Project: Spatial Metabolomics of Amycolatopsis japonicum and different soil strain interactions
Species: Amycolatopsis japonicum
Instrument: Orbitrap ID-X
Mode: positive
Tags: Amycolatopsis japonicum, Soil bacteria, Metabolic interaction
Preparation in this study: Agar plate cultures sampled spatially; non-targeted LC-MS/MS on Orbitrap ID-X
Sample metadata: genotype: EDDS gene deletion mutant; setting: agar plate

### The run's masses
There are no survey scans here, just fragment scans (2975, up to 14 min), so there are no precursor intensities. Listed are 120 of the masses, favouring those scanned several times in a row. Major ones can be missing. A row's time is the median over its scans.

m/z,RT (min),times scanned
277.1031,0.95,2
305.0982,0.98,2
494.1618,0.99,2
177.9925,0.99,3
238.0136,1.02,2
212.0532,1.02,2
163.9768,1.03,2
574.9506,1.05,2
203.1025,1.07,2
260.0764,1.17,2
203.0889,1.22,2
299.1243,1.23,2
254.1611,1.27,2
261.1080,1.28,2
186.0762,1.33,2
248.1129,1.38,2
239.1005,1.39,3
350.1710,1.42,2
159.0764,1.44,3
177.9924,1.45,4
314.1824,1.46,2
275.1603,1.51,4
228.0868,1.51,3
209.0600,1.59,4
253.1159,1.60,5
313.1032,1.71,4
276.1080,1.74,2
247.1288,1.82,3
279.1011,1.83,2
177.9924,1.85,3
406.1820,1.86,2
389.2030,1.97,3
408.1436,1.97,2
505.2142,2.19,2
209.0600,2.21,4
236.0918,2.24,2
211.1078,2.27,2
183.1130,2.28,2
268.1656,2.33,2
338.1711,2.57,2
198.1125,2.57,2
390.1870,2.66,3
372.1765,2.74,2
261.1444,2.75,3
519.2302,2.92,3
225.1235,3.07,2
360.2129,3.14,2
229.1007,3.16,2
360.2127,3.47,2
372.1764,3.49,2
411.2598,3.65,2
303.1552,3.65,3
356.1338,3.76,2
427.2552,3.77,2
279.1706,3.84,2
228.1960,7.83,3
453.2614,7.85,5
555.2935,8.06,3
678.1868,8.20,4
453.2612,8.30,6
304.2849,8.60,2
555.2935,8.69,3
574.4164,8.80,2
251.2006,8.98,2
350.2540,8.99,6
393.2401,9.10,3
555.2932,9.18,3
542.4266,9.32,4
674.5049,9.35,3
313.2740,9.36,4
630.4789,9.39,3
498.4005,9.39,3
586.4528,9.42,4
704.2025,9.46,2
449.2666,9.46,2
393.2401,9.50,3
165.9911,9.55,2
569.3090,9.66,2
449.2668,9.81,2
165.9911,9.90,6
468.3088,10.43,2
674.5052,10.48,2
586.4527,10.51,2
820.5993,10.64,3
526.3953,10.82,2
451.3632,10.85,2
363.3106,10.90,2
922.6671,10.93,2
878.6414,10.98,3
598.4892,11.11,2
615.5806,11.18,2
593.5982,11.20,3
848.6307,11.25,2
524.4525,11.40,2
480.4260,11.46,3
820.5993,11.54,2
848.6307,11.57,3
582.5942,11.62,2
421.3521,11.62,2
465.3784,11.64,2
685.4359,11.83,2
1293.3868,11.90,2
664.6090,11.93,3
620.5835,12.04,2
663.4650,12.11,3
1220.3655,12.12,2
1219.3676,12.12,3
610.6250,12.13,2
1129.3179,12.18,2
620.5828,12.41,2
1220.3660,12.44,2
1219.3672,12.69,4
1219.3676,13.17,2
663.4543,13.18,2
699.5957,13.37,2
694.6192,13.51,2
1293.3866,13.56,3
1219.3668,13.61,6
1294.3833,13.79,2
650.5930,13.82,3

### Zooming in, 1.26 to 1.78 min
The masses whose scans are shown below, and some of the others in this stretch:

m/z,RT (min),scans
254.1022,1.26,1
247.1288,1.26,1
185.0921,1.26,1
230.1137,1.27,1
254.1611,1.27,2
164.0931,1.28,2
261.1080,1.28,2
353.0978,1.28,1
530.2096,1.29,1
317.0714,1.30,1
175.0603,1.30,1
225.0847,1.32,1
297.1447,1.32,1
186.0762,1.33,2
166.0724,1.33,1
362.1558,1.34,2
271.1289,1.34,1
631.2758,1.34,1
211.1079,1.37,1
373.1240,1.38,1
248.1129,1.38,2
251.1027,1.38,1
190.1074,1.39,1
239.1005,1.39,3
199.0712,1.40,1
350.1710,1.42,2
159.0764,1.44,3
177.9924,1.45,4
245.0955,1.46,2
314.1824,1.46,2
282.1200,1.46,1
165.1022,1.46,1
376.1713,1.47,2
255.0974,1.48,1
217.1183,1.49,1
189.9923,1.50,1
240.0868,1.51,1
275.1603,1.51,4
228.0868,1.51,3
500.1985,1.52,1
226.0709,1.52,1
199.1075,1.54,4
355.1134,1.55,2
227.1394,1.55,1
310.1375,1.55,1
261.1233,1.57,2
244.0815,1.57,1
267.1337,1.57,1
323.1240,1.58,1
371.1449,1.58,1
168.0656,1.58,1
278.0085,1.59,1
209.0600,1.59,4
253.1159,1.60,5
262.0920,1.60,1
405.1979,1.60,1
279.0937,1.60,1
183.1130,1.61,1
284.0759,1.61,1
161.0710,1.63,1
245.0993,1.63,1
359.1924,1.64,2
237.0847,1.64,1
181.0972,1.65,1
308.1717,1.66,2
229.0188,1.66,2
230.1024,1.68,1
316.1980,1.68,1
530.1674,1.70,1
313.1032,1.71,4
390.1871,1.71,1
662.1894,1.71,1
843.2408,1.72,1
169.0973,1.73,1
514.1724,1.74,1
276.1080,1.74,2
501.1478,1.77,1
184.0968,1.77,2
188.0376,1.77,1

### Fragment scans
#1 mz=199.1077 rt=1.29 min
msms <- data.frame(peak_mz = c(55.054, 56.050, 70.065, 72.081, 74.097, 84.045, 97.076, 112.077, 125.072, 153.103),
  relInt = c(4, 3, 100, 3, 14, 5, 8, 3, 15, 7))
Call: Composition C9H15N2O3+; not identified further.
Peak assignments: 125.072: C6H9N2O+ (loss of C3H6O2); 97.076: C5H9N2+; 84.045: C4H6NO+; 74.097: C4H12N+; 70.065: C4H8N+

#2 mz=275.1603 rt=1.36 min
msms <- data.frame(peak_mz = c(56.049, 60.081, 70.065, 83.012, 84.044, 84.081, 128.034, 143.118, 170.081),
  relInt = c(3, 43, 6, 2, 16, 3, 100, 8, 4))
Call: Ion formula probably C12H23N2O5+.
Peak assignments: 170.081: C8H12NO3+; 143.118: C7H15N2O+; 128.034: C5H6NO3+; 84.044: C4H6NO+; 70.065: C4H8N+; 60.081: C3H10N+

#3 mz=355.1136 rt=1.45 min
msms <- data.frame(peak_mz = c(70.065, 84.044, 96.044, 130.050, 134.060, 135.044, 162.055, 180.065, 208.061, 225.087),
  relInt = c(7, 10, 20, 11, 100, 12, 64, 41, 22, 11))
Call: Ion formula probably C15H19N2O8+.
Peak assignments: 225.087: C10H13N2O4+; 208.061: C10H10NO4+; 180.065: C9H10NO3+; 162.055: C9H8NO2+; 135.044: C8H7O2+; 134.060: C8H8NO+; 130.050: C5H8NO3+; 96.044: C5H6NO+; 84.044: C4H6NO+; 70.065: C4H8N+

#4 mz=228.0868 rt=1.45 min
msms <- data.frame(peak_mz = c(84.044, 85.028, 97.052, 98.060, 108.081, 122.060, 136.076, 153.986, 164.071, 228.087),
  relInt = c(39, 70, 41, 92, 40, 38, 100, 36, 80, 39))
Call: Composition C10H14NO5+; not identified further. Likely class: Carboxylic acids and derivatives.
Peak assignments: 228.087: C10H14NO5+ (precursor); 164.071: C9H10NO2+ (loss of CH2O2 + H2O); 136.076: C8H10NO+ (loss of C2H4O4); 122.060: C7H8NO+; 108.081: C7H10N+; 98.060: C5H8NO+; 85.028: C4H5O2+; 84.044: C4H6NO+

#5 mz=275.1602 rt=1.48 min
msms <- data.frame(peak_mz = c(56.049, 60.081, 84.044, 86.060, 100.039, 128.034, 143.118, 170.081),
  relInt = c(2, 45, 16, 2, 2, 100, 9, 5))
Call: Ion formula probably C12H23N2O5+.
Peak assignments: 170.081: C8H12NO3+; 143.118: C7H15N2O+; 128.034: C5H6NO3+; 84.044: C4H6NO+; 60.081: C3H10N+

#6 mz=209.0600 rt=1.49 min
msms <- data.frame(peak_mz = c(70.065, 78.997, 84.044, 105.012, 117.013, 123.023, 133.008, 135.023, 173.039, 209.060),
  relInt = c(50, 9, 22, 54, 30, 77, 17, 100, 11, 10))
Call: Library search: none. Formula: undetermined. Precursor loses 2 H2O to 173.039. Low-mass fragments fit 84.044 C4H6NO+, 70.065 C4H8N+. Often a marker: 84.044 (glutamate or glutamine fragment), 70.065 (proline immonium); isomers are possible.

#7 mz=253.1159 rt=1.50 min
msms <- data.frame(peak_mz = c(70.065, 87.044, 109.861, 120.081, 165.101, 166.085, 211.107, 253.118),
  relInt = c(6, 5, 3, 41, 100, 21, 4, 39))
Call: Ion formula probably C10H18N2NaO4+. A better scan would help confirm this.

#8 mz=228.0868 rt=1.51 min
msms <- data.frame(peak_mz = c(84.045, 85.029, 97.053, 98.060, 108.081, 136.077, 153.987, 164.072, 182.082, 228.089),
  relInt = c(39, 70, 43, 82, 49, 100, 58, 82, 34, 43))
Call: Composition C10H14NO5+; not identified further.
Peak assignments: 228.089: C10H14NO5+ (precursor); 108.081: C7H10N+; 98.060: C5H8NO+; 85.029: C4H5O2+; 84.045: C4H6NO+

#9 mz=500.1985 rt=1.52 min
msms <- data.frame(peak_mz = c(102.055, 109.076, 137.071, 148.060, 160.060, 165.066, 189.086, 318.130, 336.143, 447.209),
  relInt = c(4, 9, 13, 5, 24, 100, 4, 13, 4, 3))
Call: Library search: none. Candidate ion formulas, none certain: C22H35N3O6PS+, score 0.12; C20H30N5O10+, score 0.12. Low-mass fragments fit 160.060 C6H10NO4+, 148.060 C5H10NO4+, 137.071 C7H9N2O+, 109.076 C6H9N2+.

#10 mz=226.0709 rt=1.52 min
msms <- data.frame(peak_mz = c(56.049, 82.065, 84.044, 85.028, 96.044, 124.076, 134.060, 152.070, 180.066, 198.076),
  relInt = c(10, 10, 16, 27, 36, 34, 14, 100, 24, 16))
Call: Composition C10H12NO5+; not identified further.
Peak assignments: 198.076: C9H12NO4+ (loss of CO); 180.066: C9H10NO3+ (loss of CH2O2); 152.070: C8H10NO2+ (loss of C2H2O3); 134.060: C8H8NO+ (loss of C2H4O4); 124.076: C7H10NO+; 96.044: C5H6NO+; 85.028: C4H5O2+; 84.044: C4H6NO+; 82.065: C5H8N+; 56.049: C3H6N+

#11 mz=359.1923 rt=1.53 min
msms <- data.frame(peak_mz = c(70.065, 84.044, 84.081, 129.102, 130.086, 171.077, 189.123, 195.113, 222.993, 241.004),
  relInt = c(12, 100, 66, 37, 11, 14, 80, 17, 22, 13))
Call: Likely formula C15H26N4O6 ([M+H]+, ion C15H27N4O6+).
Ranked candidates for C15H26N4O6 [M+H]+: CC(=O)NCCCCC(NC(=O)C(CCC(N)=O)NC(C)=O)C(=O)O (in silico) (0.10); CC(=O)NCCCCC(NC(=O)C(C)NC(=O)CNC(C)=O)C(=O)O (0.04); none of these (0.86)
Peak assignments: 195.113: C10H15N2O2+; 189.123: C8H17N2O3+; 171.077: C7H11N2O3+; 130.086: C6H12NO2+; 129.102: C6H13N2O+; 84.081: C5H10N+; 84.044: C4H6NO+; 70.065: C4H8N+

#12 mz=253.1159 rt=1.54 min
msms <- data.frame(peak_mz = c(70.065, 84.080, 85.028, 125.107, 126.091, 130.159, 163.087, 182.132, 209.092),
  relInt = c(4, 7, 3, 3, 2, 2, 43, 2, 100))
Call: Composition C10H18N2NaO4+; not identified further. A better scan would help confirm this.

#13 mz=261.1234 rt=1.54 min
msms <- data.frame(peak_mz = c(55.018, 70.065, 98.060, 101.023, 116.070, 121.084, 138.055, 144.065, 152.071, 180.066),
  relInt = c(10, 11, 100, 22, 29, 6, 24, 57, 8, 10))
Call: Ion formula probably C14H17N2O3+.
Ranked candidates for C14H16N2O3 [M+H]+: cyclo(tyrosyl-prolyl), O=C1NC(Cc2ccc(O)cc2)C(=O)N2CCCC12 (0.10); none of these (0.90)
Peak assignments: 180.066: C9H10NO3+ (loss of C5H7N); 152.071: C8H10NO2+; 144.065: C6H10NO3+; 138.055: C7H8NO2+; 116.070: C5H10NO2+; 101.023: C4H5O3+; 98.060: C5H8NO+; 70.065: C4H8N+; 55.018: C3H3O+

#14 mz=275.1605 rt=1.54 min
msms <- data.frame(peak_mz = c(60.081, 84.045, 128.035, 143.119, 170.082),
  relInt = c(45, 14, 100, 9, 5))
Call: Ion formula probably C12H23N2O5+.
Peak assignments: 128.035: C5H6NO3+; 84.045: C4H6NO+; 60.081: C3H10N+

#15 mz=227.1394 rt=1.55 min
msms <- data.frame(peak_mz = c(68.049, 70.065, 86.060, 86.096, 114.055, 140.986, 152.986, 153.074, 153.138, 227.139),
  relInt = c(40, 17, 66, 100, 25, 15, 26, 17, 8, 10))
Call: Tentatively cyclo(L-Leu-L-4-Hyp), CC(C)CC1NC(=O)C2CC(O)CN2C1=O or a related isomer (C11H18N2O3, [M+H]+). Likely class: Carboxylic acids and derivatives.
Ranked candidates for C11H18N2O3 [M+H]+: cyclo(L-Leu-L-4-Hyp), CC(C)CC1NC(=O)C2CC(O)CN2C1=O (0.41); CC(C)CC1NC(=O)C2C(O)CCN2C1=O (0.26); CCC(C)C1NC(=O)C2C(O)CCN2C1=O (0.05); CCC(C)C1NC(=O)C2CCC(O)N2C1=O (0.04); CC(C)CC1N=C(O)C2CCC(O)N2C1=O (0.03); none of these (0.21)
Peak assignments: 227.139: C11H19N2O3+ (precursor); 153.138: C9H17N2+ (loss of C2H2O3); 114.055: C5H8NO2+; 86.096: C5H12N+; 86.060: C4H8NO+; 70.065: C4H8N+; 68.049: C4H6N+

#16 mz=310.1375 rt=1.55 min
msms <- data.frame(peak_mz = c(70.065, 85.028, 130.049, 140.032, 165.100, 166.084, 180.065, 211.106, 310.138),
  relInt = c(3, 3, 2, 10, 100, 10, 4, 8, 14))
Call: Likely formula C12H21N3O5 ([M+Na]+, ion C12H21N3NaO5+). Likely class: Carboxylic acids and derivatives.
Ranked candidates for C12H21N3O5 [M+Na]+: CC(=O)NCCCCC(NC(=O)CNC(C)=O)C(=O)O (in silico) (0.19); none of these (0.81)
Peak assignments: 310.138: C12H21N3NaO5+ (precursor); 166.084: C7H13NNaO2+; 165.100: C7H14N2NaO+; 140.032: C4H7NNaO3+

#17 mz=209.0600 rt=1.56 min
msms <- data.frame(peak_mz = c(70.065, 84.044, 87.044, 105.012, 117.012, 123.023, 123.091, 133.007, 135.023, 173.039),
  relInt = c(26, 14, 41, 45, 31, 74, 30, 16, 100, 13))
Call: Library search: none. Formula: undetermined. Precursor loses 2 H2O to 173.039. Low-mass fragments fit 87.044 C4H7O2+, 84.044 C4H6NO+, 70.065 C4H8N+. Often a marker: 70.065 (proline immonium); isomers are possible.

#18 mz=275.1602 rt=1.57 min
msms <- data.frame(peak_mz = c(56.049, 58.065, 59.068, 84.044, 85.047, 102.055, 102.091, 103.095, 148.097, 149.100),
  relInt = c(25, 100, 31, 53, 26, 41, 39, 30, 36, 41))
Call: Ion formula probably C12H23N2O5+.
Peak assignments: 148.097: C6H14NO3+; 102.091: C5H12NO+; 102.055: C4H8NO2+; 84.044: C4H6NO+; 58.065: C3H8N+; 56.049: C3H6N+

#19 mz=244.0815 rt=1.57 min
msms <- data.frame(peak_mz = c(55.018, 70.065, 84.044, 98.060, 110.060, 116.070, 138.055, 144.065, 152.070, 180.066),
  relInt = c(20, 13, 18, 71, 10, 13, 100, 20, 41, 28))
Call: [M+H-H2O]+ of C10H15NO7; best candidate, uncertain: 2-(3-carboxypropanoylamino)hexanedioic acid, O=C(O)CCCC(NC(=O)CCC(=O)O)C(=O)O.
Ranked candidates: 2-(3-carboxypropanoylamino)hexanedioic acid, O=C(O)CCCC(NC(=O)CCC(=O)O)C(=O)O as [M+H-H2O]+ (0.60); 2-(2,5-dioxopyrrolidin-1-yl)hexanedioic acid, O=C(O)CCCC(C(=O)O)N1C(=O)CCC1=O as [M+H]+ (0.04); none of these (0.36)
Peak assignments: 180.066: C9H10NO3+ (loss of CH2O2 + H2O); 152.070: C8H10NO2+ (loss of C2H4O4); 144.065: C6H10NO3+; 138.055: C7H8NO2+; 116.070: C5H10NO2+; 110.060: C6H8NO+; 98.060: C5H8NO+; 84.044: C4H6NO+; 70.065: C4H8N+; 55.018: C3H3O+

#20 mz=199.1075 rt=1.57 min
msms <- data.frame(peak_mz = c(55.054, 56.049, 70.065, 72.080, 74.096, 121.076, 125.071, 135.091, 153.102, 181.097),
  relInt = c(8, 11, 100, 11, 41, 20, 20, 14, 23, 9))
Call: Composition C9H15N2O3+; not identified further.
Peak assignments: 181.097: C9H13N2O2+ (loss of H2O); 153.102: C8H13N2O+ (loss of CH2O2); 135.091: C8H11N2+ (loss of CH2O2 + H2O); 125.071: C6H9N2O+ (loss of C3H6O2); 121.076: C7H9N2+ (loss of C2H6O3); 74.096: C4H12N+; 72.080: C4H10N+; 70.065: C4H8N+; 56.049: C3H6N+; 55.054: C4H7+

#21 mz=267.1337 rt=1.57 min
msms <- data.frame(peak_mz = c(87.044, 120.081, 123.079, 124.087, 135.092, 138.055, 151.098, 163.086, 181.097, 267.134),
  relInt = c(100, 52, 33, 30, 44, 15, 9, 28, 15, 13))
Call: Likely formula C13H18N2O4 ([M+H]+, ion C13H19N2O4+). A better scan would help confirm this.
Peak assignments: 267.134: C13H19N2O4+ (precursor); 181.097: C9H13N2O2+ (loss of C4H6O2); 163.086: C9H11N2O+; 138.055: C7H8NO2+; 135.092: C8H11N2+; 120.081: C8H10N+; 87.044: C4H7O2+

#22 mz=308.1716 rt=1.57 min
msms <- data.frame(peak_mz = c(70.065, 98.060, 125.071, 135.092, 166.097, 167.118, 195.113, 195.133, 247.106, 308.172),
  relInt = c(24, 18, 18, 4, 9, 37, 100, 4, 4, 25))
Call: Likely formula C14H21N5O3 ([M+H]+, ion C14H22N5O3+).
Peak assignments: 308.172: C14H22N5O3+ (precursor); 195.113: C10H15N2O2+; 167.118: C9H15N2O+; 166.097: C8H12N3O+; 125.071: C6H9N2O+; 98.060: C5H8NO+; 70.065: C4H8N+

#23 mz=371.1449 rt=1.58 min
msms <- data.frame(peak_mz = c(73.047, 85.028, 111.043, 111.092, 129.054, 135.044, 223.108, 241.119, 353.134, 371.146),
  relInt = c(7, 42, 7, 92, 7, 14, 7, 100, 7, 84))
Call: Ion formula probably C16H23N2O8+.
Peak assignments: 371.146: C16H23N2O8+ (precursor); 353.134: C16H21N2O7+ (loss of H2O); 241.119: C11H17N2O4+; 135.044: C8H7O2+; 129.054: C6H9O3+; 111.092: C6H11N2+; 111.043: C6H7O2+; 85.028: C4H5O2+

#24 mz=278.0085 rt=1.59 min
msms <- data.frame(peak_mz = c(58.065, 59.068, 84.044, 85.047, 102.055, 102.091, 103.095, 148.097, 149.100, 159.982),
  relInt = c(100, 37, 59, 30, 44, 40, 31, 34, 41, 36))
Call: Reads as inorganic or metal-containing ion. A better scan would help confirm this.

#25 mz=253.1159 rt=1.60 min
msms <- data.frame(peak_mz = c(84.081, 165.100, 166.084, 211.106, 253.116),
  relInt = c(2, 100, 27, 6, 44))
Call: [M+Na]+ of C10H18N2O4, probably N,N'-Diacetyl-lysine, CC(=O)NCCCCC(NC(C)=O)C(=O)O. Likely class: Carboxylic acids and derivatives.
Ranked candidates for C10H18N2O4 [M+Na]+: N,N'-Diacetyl-lysine, CC(=O)NCCCCC(NC(C)=O)C(=O)O (0.80); none of these (0.20)
Peak assignments: 253.116: C10H18N2NaO4+ (precursor); 211.106: C8H16N2NaO3+ (loss of C2H2O); 166.084: C7H13NNaO2+ (loss of C3H5NO2); 165.100: C7H14N2NaO+ (loss of C3H4O3)

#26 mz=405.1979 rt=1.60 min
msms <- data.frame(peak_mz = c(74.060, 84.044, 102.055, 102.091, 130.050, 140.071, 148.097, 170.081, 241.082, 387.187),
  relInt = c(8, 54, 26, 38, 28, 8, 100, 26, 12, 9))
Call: Likely formula C16H28N4O8 ([M+H]+, ion C16H29N4O8+).
Peak assignments: 387.187: C16H27N4O7+ (loss of H2O); 241.082: C10H13N2O5+; 170.081: C8H12NO3+; 148.097: C6H14NO3+; 140.071: C7H10NO2+; 130.050: C5H8NO3+; 102.091: C5H12NO+; 102.055: C4H8NO2+; 84.044: C4H6NO+; 74.060: C3H8NO+

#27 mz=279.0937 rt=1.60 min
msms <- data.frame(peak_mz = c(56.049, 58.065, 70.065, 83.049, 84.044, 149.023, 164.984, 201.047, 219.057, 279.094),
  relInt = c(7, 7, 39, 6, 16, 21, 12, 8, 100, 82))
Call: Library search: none. Formula: undetermined. Low-mass fragments fit 84.044 C4H6NO+, 83.049 C5H7O+, 70.065 C4H8N+, 58.065 C3H8N+, 56.049 C3H6N+. Often a marker: 84.044 (glutamate or glutamine fragment), 70.065 (proline immonium); isomers are possible.

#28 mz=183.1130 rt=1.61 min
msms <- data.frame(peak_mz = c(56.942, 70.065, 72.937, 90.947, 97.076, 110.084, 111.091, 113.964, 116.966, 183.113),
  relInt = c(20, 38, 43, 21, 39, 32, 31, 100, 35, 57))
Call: Likely formula C9H14N2O2 ([M+H]+, ion C9H15N2O2+).

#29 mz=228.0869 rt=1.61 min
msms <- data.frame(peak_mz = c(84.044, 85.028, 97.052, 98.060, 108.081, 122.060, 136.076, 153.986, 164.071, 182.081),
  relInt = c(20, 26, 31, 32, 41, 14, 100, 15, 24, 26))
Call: Composition C10H14NO5+; not identified further.
Peak assignments: 182.081: C9H12NO3+ (loss of CH2O2); 164.071: C9H10NO2+ (loss of CH2O2 + H2O); 136.076: C8H10NO+ (loss of C2H4O4); 122.060: C7H8NO+; 108.081: C7H10N+; 98.060: C5H8NO+; 85.028: C4H5O2+; 84.044: C4H6NO+

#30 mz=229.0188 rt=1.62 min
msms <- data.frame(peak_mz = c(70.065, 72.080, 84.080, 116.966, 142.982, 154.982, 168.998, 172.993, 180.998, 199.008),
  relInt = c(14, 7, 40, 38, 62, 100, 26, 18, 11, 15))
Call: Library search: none. Formula: undetermined. Precursor loses CH2O to 199.008, C2H4O2 to 168.998.

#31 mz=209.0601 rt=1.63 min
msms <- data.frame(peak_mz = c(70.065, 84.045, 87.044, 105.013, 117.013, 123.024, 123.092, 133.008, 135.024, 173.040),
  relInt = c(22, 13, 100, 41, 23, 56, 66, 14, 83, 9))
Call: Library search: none. Formula: undetermined. Low-mass fragments fit 87.044 C4H7O2+, 84.045 C4H6NO+, 70.065 C4H8N+. Often a marker: 70.065 (proline immonium); isomers are possible.

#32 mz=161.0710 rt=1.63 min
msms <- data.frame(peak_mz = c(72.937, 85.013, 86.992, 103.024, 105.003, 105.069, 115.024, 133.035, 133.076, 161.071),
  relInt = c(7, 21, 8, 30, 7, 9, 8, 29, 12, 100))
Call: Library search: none. Formula: undetermined. Precursor loses CO to 133.076. Low-mass fragments fit 133.076 C8H9N2+, 105.069 C8H9+.

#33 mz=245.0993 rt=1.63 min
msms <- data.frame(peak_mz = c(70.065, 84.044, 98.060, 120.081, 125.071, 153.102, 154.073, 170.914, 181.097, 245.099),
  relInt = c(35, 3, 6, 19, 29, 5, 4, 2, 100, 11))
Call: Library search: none. Formula: undetermined. Low-mass fragments fit 153.102 C8H13N2O+, 125.071 C6H9N2O+, 120.081 C8H10N+, 98.060 C5H8NO+, 70.065 C4H8N+. Often a marker: 120.081 (phenylalanine immonium), 70.065 (proline immonium); isomers are possible.

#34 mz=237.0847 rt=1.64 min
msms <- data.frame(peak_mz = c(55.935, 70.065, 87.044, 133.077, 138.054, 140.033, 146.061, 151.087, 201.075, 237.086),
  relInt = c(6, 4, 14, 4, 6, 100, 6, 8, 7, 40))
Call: Composition C9H14N2NaO4+; not identified further. This ion alone may not settle the call.
Peak assignments: 237.086: C9H14N2NaO4+ (precursor); 151.087: C8H11N2O+ (loss of CH3NaO3); 146.061: C9H8NO+; 140.033: C4H7NNaO3+ (loss of C5H7NO); 138.054: C7H8NO2+ (loss of C2H6NNaO2); 87.044: C4H7O2+

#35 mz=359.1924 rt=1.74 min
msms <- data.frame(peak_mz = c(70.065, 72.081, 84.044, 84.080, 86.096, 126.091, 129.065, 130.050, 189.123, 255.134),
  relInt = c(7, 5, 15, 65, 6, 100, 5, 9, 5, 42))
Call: Likely formula C15H26N4O6 ([M+H]+, ion C15H27N4O6+). Likely class: Carboxylic acids and derivatives.
Peak assignments: 255.134: C12H19N2O4+; 189.123: C8H17N2O3+; 130.050: C5H8NO3+; 129.065: C5H9N2O2+; 126.091: C7H12NO+; 86.096: C5H12N+; 84.080: C5H10N+; 84.044: C4H6NO+; 72.081: C4H10N+; 70.065: C4H8N+

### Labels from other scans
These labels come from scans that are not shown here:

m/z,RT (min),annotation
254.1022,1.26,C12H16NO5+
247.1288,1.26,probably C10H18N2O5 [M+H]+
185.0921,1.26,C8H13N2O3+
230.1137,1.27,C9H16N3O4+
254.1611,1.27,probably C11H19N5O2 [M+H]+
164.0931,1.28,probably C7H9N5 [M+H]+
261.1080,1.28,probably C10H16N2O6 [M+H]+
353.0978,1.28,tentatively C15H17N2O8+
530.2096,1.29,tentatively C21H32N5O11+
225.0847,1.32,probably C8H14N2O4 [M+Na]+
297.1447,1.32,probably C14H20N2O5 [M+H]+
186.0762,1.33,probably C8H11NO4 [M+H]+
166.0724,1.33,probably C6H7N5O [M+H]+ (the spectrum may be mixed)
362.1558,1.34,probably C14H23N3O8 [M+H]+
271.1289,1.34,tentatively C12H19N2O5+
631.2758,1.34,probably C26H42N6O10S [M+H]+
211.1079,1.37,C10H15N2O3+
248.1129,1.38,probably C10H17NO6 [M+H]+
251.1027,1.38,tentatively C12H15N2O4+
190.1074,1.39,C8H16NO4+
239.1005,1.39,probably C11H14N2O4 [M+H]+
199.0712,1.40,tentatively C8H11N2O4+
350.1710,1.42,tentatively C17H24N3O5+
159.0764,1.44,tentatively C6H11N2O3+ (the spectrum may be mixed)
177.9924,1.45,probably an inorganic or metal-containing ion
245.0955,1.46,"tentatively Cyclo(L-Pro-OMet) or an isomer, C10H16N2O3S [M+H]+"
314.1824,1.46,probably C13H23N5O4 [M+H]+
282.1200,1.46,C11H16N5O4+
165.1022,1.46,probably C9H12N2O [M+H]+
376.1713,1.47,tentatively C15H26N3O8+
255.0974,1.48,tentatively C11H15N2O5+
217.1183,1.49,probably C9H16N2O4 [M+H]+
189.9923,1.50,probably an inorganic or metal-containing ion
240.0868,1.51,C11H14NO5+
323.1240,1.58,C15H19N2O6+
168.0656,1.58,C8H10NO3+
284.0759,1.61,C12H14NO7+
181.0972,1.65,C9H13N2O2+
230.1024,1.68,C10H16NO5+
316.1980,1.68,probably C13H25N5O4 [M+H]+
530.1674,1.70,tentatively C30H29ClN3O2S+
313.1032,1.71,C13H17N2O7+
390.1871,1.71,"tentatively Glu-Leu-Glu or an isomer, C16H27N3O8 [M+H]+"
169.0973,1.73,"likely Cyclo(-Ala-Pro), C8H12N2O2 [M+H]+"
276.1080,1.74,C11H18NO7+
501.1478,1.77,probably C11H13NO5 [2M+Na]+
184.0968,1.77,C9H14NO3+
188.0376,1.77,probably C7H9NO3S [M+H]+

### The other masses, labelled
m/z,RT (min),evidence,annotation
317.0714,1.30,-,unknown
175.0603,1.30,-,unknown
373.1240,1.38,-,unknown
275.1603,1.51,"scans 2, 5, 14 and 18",tentatively C12H23N2O5+
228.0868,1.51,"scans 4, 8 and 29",C10H14NO5+
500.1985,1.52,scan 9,unknown
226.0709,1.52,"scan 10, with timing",probably [M+H-2H2O]+ of the molecule that gives 244.0815 (tentatively 2-(3-carboxypropanoylamino)hexanedioic acid)
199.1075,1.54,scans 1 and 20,C9H15N2O3+
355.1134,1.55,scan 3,tentatively C15H19N2O8+
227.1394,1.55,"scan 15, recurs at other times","tentatively cyclo(L-Leu-L-4-Hyp) or an isomer, C11H18N2O3 [M+H]+ (perhaps background, or a peak's tail)"
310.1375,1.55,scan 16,probably C12H21N3O5 [M+Na]+
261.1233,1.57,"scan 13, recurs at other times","tentatively C14H17N2O3+ (perhaps background, or a peak's tail)"
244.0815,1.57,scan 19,"tentatively 2-(3-carboxypropanoylamino)hexanedioic acid, C10H15NO7 [M+H-H2O]+"
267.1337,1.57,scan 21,probably C13H18N2O4 [M+H]+
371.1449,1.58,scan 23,tentatively C16H23N2O8+
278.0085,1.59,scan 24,probably an inorganic or metal-containing ion
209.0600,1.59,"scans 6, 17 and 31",unknown
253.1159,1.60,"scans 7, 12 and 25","likely N,N'-Diacetyl-lysine, C10H18N2O4 [M+Na]+"
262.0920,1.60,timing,probably [M+H]+ of the molecule that gives 244.0815 (tentatively 2-(3-carboxypropanoylamino)hexanedioic acid)
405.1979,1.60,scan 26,probably C16H28N4O8 [M+H]+
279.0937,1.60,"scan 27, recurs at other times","unknown (perhaps background, or a peak's tail)"
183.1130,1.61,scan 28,probably C9H14N2O2 [M+H]+
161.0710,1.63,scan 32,unknown
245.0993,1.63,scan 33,unknown
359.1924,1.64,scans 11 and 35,probably C15H26N4O6 [M+H]+
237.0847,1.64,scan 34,probably C9H14N2NaO4+
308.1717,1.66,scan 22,probably C14H21N5O3 [M+H]+
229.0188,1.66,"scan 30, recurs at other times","unknown (perhaps background, or a peak's tail)"
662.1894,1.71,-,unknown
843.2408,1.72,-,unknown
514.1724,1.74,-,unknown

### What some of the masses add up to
- At 1.57 min, 3 masses probably come from one molecule, tentatively 2-(3-carboxypropanoylamino)hexanedioic acid (C10H15NO7): 244.0815 [M+H-H2O]+, 262.0920 [M+H]+ and 226.0709 [M+H-2H2O]+.